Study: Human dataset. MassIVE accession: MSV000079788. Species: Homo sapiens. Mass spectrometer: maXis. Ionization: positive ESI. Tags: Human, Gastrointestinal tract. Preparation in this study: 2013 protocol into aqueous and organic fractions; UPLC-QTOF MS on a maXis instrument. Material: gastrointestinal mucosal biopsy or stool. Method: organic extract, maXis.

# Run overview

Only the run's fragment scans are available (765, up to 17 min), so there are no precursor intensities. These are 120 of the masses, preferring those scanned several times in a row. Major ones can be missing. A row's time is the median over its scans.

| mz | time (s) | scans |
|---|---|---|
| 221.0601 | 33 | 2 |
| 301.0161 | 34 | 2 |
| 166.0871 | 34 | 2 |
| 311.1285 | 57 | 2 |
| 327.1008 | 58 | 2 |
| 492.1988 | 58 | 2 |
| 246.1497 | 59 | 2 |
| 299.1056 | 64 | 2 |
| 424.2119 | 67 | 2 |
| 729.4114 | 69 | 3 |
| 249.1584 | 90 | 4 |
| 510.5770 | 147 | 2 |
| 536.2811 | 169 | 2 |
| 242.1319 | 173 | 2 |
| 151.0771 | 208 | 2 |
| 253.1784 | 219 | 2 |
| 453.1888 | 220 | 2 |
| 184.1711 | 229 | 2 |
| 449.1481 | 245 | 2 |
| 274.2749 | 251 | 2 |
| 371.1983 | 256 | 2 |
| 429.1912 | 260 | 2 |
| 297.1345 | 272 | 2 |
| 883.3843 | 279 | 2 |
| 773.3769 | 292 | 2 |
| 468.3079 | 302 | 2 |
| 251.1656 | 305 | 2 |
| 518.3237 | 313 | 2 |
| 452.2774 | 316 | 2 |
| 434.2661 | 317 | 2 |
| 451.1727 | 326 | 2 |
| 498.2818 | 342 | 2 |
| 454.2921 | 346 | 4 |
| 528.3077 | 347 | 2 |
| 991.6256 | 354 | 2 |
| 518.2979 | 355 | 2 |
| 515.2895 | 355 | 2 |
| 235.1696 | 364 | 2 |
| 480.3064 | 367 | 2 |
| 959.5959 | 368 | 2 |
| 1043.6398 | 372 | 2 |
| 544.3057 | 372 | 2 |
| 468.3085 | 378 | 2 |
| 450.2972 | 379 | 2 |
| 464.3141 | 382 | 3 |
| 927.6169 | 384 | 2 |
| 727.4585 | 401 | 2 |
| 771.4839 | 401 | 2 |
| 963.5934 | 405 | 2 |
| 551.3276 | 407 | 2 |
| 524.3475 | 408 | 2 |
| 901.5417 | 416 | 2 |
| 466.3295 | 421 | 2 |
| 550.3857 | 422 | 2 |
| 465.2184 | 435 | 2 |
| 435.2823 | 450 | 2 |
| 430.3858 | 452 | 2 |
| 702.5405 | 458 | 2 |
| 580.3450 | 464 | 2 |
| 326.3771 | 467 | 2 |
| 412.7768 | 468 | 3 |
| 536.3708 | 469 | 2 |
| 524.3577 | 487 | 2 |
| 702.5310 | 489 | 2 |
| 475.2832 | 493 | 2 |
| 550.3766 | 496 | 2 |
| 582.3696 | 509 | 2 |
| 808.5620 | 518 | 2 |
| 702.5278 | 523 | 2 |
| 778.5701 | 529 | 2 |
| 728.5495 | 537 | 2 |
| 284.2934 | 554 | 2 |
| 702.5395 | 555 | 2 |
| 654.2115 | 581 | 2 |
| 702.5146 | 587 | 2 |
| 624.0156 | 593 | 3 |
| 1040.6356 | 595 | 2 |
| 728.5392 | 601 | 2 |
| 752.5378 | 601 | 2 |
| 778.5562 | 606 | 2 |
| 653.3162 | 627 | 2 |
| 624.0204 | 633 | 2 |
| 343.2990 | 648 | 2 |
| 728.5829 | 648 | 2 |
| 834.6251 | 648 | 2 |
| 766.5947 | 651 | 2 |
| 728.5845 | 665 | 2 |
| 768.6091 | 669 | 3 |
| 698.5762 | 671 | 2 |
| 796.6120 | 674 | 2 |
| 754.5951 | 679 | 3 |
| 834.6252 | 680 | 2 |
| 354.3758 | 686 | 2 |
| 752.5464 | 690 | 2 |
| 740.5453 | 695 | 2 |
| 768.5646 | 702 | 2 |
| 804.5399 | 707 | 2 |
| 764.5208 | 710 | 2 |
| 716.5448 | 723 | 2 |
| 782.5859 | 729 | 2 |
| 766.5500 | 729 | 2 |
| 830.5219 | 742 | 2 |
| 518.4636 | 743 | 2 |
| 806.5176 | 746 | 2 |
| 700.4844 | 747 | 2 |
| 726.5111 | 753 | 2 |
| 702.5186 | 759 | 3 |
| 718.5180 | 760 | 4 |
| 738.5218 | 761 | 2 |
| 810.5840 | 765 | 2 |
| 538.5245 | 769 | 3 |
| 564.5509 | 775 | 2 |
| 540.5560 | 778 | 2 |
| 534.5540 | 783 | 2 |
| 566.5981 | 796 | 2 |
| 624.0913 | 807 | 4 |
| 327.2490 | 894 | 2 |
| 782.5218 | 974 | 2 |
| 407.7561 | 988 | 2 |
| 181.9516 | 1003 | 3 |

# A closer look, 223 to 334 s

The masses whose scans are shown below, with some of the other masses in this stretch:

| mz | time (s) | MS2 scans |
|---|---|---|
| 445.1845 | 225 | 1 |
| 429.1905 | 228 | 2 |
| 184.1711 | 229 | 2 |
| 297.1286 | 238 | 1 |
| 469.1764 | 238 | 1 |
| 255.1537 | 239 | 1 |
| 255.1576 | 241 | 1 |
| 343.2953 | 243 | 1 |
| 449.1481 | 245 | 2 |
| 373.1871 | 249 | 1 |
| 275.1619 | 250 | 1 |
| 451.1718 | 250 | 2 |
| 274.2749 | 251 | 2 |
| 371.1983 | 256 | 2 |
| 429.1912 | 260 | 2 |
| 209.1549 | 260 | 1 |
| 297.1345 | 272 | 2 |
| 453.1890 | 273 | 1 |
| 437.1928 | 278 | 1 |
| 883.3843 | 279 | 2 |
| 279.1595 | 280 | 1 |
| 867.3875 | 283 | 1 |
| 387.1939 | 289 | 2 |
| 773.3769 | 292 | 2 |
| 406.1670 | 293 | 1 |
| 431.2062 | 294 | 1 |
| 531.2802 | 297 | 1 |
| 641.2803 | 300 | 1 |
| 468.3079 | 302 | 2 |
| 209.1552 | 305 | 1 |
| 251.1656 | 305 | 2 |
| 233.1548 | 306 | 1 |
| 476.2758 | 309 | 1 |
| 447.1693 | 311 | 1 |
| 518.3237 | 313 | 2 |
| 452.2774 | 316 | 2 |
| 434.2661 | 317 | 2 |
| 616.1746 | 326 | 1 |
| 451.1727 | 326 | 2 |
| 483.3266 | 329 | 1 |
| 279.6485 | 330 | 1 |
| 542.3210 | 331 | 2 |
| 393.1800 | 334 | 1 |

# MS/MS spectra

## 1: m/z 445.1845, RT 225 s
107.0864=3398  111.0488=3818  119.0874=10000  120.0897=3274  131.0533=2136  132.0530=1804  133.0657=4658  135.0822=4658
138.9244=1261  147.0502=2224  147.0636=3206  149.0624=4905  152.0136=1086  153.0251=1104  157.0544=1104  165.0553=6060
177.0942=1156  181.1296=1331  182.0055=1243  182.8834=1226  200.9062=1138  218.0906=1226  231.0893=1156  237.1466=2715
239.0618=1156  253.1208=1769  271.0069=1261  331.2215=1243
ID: Tentative composition C24H29O8+. This scan alone may not settle the call. Much of the strong signal is not assigned to this ion.

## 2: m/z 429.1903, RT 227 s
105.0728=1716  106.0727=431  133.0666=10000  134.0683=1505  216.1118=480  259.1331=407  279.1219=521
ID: Tentative composition C24H29O7+. This scan alone may not settle the call. Much of the strong signal is not assigned to this ion.

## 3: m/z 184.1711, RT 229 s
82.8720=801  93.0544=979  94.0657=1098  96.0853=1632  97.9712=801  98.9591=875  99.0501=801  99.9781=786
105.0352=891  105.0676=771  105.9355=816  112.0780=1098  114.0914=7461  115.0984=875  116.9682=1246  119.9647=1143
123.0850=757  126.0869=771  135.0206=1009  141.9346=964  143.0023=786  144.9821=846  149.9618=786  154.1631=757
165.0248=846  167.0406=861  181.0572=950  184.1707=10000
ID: No confident formula. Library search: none.

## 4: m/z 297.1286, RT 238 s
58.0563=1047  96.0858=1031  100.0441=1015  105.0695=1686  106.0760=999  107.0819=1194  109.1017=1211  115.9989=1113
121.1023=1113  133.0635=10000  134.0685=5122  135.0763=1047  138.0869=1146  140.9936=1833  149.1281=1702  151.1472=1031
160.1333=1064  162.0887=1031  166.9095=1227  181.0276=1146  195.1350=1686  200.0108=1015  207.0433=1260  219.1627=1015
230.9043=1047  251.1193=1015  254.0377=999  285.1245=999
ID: Precursor loses C6H10O5 to 135.0763. Candidate ion formulas, none certain: C10H21N2O8+ 0.50. The first would be C10H20N2O8 as [M+H]+. Under C10H21N2O8+: assigned product ions: 195.1350 C7H19N2O4+, 149.1281 C6H17N2O2+, 140.9936 C4HN2O4+, 133.0635 C9H9O+, 109.1017 C8H13+, 105.0695 C8H9+. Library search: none.

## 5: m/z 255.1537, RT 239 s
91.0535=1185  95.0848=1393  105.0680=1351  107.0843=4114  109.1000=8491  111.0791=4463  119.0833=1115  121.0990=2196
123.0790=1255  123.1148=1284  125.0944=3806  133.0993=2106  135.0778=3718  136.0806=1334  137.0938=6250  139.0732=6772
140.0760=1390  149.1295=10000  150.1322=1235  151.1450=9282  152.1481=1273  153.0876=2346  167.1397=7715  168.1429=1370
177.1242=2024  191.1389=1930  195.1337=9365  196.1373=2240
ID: Precursor loses C2H4O2 to 195.1337, CH2O2 + H2O to 191.1389. Tentative composition C12H24NaO4+. This scan alone may not settle the call.

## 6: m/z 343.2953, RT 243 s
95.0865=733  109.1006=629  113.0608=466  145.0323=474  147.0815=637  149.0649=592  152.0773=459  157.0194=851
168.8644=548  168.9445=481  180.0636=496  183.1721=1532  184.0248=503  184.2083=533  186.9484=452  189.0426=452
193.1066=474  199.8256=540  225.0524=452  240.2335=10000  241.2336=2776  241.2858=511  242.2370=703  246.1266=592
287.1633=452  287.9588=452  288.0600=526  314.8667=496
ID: Fragments: 240.2335 C15H30NO+, 95.0865 C7H11+. Tentative composition C19H39N2O3+. Likely class: Carboxylic acids and derivatives.

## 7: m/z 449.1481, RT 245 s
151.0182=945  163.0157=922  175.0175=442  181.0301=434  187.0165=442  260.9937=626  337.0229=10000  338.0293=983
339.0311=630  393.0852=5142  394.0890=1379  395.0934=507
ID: Precursor loses C4H8 to 393.0852. Tentative composition C19H31O8P2+. This scan alone may not settle the call.
Structure candidates for C19H30O8P2 [M+H]+, most likely first:
- 32% CC(C)(C)c1ccc(OP2(=O)OCC3(COP(=O)(O)OC3)CO2)c(C(C)(C)C)c1
- 68% none of these

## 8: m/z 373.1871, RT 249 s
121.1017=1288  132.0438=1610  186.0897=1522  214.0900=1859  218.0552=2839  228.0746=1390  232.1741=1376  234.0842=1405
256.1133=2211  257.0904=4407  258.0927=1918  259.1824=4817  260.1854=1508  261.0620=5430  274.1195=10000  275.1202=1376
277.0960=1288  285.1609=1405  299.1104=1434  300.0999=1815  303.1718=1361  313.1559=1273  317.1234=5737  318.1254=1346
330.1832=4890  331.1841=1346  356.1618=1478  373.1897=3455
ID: Reads as calcium adduct ion (CaC15H31N3O5+).

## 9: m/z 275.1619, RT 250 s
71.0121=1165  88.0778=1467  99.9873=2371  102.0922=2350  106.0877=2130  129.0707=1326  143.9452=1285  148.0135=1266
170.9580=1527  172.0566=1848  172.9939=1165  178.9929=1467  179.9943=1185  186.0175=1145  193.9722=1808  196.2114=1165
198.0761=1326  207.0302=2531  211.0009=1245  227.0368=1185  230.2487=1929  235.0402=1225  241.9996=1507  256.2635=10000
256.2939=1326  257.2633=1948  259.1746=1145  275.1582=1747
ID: Tentative composition C12H23N2O5+. This spectrum alone may not be enough to confirm it.

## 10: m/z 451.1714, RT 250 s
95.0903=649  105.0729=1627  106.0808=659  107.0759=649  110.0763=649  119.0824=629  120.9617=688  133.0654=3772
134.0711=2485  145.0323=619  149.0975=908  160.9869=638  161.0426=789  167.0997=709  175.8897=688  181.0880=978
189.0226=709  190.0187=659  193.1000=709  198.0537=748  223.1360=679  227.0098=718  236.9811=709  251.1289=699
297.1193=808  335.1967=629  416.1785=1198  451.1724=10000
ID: Tentative composition C24H28NaO7+. Another ion of the same compound would help confirm this.

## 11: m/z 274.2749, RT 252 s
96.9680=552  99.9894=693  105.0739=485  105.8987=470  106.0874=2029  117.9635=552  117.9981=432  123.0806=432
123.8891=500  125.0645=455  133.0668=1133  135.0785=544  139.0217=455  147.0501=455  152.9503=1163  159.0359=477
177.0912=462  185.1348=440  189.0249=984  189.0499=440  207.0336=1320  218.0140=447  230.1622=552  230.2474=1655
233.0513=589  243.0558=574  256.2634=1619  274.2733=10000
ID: Precursor loses H2O to 256.2634. Assigned product ions: 256.2634 C16H34NO+, 230.2474 C14H32NO+. Tentative composition C16H36NO2+.

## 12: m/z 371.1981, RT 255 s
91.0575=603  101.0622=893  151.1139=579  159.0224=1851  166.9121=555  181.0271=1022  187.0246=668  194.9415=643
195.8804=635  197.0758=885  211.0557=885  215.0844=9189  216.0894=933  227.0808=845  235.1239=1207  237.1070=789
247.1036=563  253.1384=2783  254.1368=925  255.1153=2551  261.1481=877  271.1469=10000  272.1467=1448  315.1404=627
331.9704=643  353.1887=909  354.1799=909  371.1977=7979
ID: Tentative composition C21H27N2O4+. This scan alone may not settle the call. Much of the strong signal is not assigned to this ion.

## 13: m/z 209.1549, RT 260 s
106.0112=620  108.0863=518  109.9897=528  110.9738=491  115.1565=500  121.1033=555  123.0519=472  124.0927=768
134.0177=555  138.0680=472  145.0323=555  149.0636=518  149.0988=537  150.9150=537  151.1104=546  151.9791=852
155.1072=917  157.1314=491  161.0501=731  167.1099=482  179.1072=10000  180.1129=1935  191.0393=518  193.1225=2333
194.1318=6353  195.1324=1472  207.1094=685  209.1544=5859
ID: Ion C13H21O2+, likely [M+H]+ of C13H20O2; structure open. This scan alone may not settle the call.

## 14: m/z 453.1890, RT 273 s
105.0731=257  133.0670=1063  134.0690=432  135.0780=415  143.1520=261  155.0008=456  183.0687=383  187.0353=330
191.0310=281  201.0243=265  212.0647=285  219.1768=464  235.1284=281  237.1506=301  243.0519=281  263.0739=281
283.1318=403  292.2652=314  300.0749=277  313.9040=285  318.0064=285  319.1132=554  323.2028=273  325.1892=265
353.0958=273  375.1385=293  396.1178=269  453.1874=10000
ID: Tentative composition C24H30NaO7+. This scan alone may not settle the call.

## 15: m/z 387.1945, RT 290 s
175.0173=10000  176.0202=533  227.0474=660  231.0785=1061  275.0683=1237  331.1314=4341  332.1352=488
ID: Precursor loses C4H8 to 331.1314. Assigned product ions: 331.1314 C15H24O6P+, 275.0683 C11H16O6P+, 231.0785 C10H16O4P+, 227.0474 C10H12O4P+. Tentative composition C19H32O6P+.

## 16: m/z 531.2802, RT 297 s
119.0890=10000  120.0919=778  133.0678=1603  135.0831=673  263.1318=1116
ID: Candidate ion formulas, none certain: C23H47O11S+ 0.09. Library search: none.

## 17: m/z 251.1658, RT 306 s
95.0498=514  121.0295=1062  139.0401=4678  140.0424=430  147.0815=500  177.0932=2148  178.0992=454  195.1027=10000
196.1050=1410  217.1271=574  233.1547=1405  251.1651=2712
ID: Precursor loses H2O to 233.1547, C4H8 to 195.1027. Composition C15H23O3+; not identified further. This scan alone may not settle the call.

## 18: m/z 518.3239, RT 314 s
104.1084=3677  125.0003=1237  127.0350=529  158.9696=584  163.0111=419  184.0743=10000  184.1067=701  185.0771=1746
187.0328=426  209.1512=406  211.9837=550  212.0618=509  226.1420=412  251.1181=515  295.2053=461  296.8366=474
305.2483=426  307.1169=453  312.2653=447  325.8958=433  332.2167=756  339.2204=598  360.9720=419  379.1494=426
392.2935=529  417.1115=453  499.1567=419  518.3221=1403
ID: Fragments: 158.9696 CH4O7P+, 125.0003 C2H6O4P+. Ion C26H49NO7P+, likely [M+H]+ of C26H48NO7P; structure open. Likely class: Glycerophospholipids.

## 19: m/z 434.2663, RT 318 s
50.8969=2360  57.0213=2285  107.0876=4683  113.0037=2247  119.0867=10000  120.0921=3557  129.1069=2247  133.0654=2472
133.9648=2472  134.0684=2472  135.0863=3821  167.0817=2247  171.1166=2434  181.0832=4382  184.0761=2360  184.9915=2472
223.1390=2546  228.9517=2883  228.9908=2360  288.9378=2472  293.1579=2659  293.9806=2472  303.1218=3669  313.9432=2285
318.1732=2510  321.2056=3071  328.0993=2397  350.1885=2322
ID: Tentative composition C21H41NO6P+. Another ion of the same compound would help confirm this.

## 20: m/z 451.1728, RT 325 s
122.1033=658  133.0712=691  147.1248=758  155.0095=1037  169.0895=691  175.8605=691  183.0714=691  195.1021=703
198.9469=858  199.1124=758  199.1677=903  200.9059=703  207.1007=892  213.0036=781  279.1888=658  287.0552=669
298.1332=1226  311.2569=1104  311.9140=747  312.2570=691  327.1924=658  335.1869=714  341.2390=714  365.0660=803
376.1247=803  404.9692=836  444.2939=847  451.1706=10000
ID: Tentative composition C24H28NaO7+. Another ion of the same compound would help confirm this.

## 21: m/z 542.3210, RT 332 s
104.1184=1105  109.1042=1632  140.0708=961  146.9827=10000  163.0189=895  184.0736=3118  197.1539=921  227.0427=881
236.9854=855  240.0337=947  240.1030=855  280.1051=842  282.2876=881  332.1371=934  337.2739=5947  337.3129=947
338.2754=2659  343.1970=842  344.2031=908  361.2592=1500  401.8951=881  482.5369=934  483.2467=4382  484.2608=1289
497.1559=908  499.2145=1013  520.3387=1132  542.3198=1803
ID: Precursor loses C3H9N to 483.2467. Fragments: 483.2467 C25H40O7P+, 337.2739 C21H37O3+, 146.9827 C4H4O4P+, 140.0708 C7H10NO2+. Probably LPC 20:5, C28H48NO7P, as [M+H]+.

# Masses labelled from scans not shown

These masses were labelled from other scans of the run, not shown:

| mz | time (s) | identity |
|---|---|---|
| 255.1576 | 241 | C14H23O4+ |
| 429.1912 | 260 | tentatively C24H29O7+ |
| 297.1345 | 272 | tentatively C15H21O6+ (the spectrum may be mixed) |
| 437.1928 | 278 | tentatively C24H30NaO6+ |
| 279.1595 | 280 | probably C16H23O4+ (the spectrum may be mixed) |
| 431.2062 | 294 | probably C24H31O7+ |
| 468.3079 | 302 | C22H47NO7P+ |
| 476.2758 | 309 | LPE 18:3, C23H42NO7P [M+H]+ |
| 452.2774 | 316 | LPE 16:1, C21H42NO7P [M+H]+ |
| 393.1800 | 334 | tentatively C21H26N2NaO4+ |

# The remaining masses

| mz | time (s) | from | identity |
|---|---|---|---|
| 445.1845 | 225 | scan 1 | tentatively C24H29O8+ (the spectrum may be mixed) |
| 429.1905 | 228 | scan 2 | tentatively C24H29O7+ (the spectrum may be mixed) |
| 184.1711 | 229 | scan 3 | unlabelled |
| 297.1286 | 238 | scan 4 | unlabelled |
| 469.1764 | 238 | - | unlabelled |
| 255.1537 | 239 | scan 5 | tentatively C12H24NaO4+ |
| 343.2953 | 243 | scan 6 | tentatively C19H39N2O3+ |
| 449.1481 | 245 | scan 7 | tentatively C19H31O8P2+ |
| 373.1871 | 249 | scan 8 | probably a calcium adduct ion |
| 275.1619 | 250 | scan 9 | tentatively C12H23N2O5+ |
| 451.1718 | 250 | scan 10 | tentatively C24H28NaO7+ |
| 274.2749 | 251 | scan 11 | tentatively C16H36NO2+ |
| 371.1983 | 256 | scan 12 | tentatively C21H27N2O4+ (the spectrum may be mixed) |
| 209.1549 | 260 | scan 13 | probably C13H20O2 [M+H]+ |
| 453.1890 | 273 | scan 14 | tentatively C24H30NaO7+ |
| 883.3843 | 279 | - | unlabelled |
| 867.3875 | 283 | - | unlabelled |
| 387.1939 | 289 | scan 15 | tentatively C19H32O6P+ |
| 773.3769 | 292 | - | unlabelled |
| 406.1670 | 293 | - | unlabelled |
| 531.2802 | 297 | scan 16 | unlabelled |
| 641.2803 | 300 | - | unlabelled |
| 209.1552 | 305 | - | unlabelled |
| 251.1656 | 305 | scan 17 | probably C15H23O3+ |
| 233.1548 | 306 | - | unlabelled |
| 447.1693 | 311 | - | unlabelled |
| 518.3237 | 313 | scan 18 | probably C26H48NO7P [M+H]+ |
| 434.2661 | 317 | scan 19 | tentatively C21H41NO6P+ |
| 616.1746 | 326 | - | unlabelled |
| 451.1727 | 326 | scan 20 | tentatively C24H28NaO7+ |
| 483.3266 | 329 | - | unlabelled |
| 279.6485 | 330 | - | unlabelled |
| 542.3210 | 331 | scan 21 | likely LPC 20:5, C28H48NO7P [M+H]+ |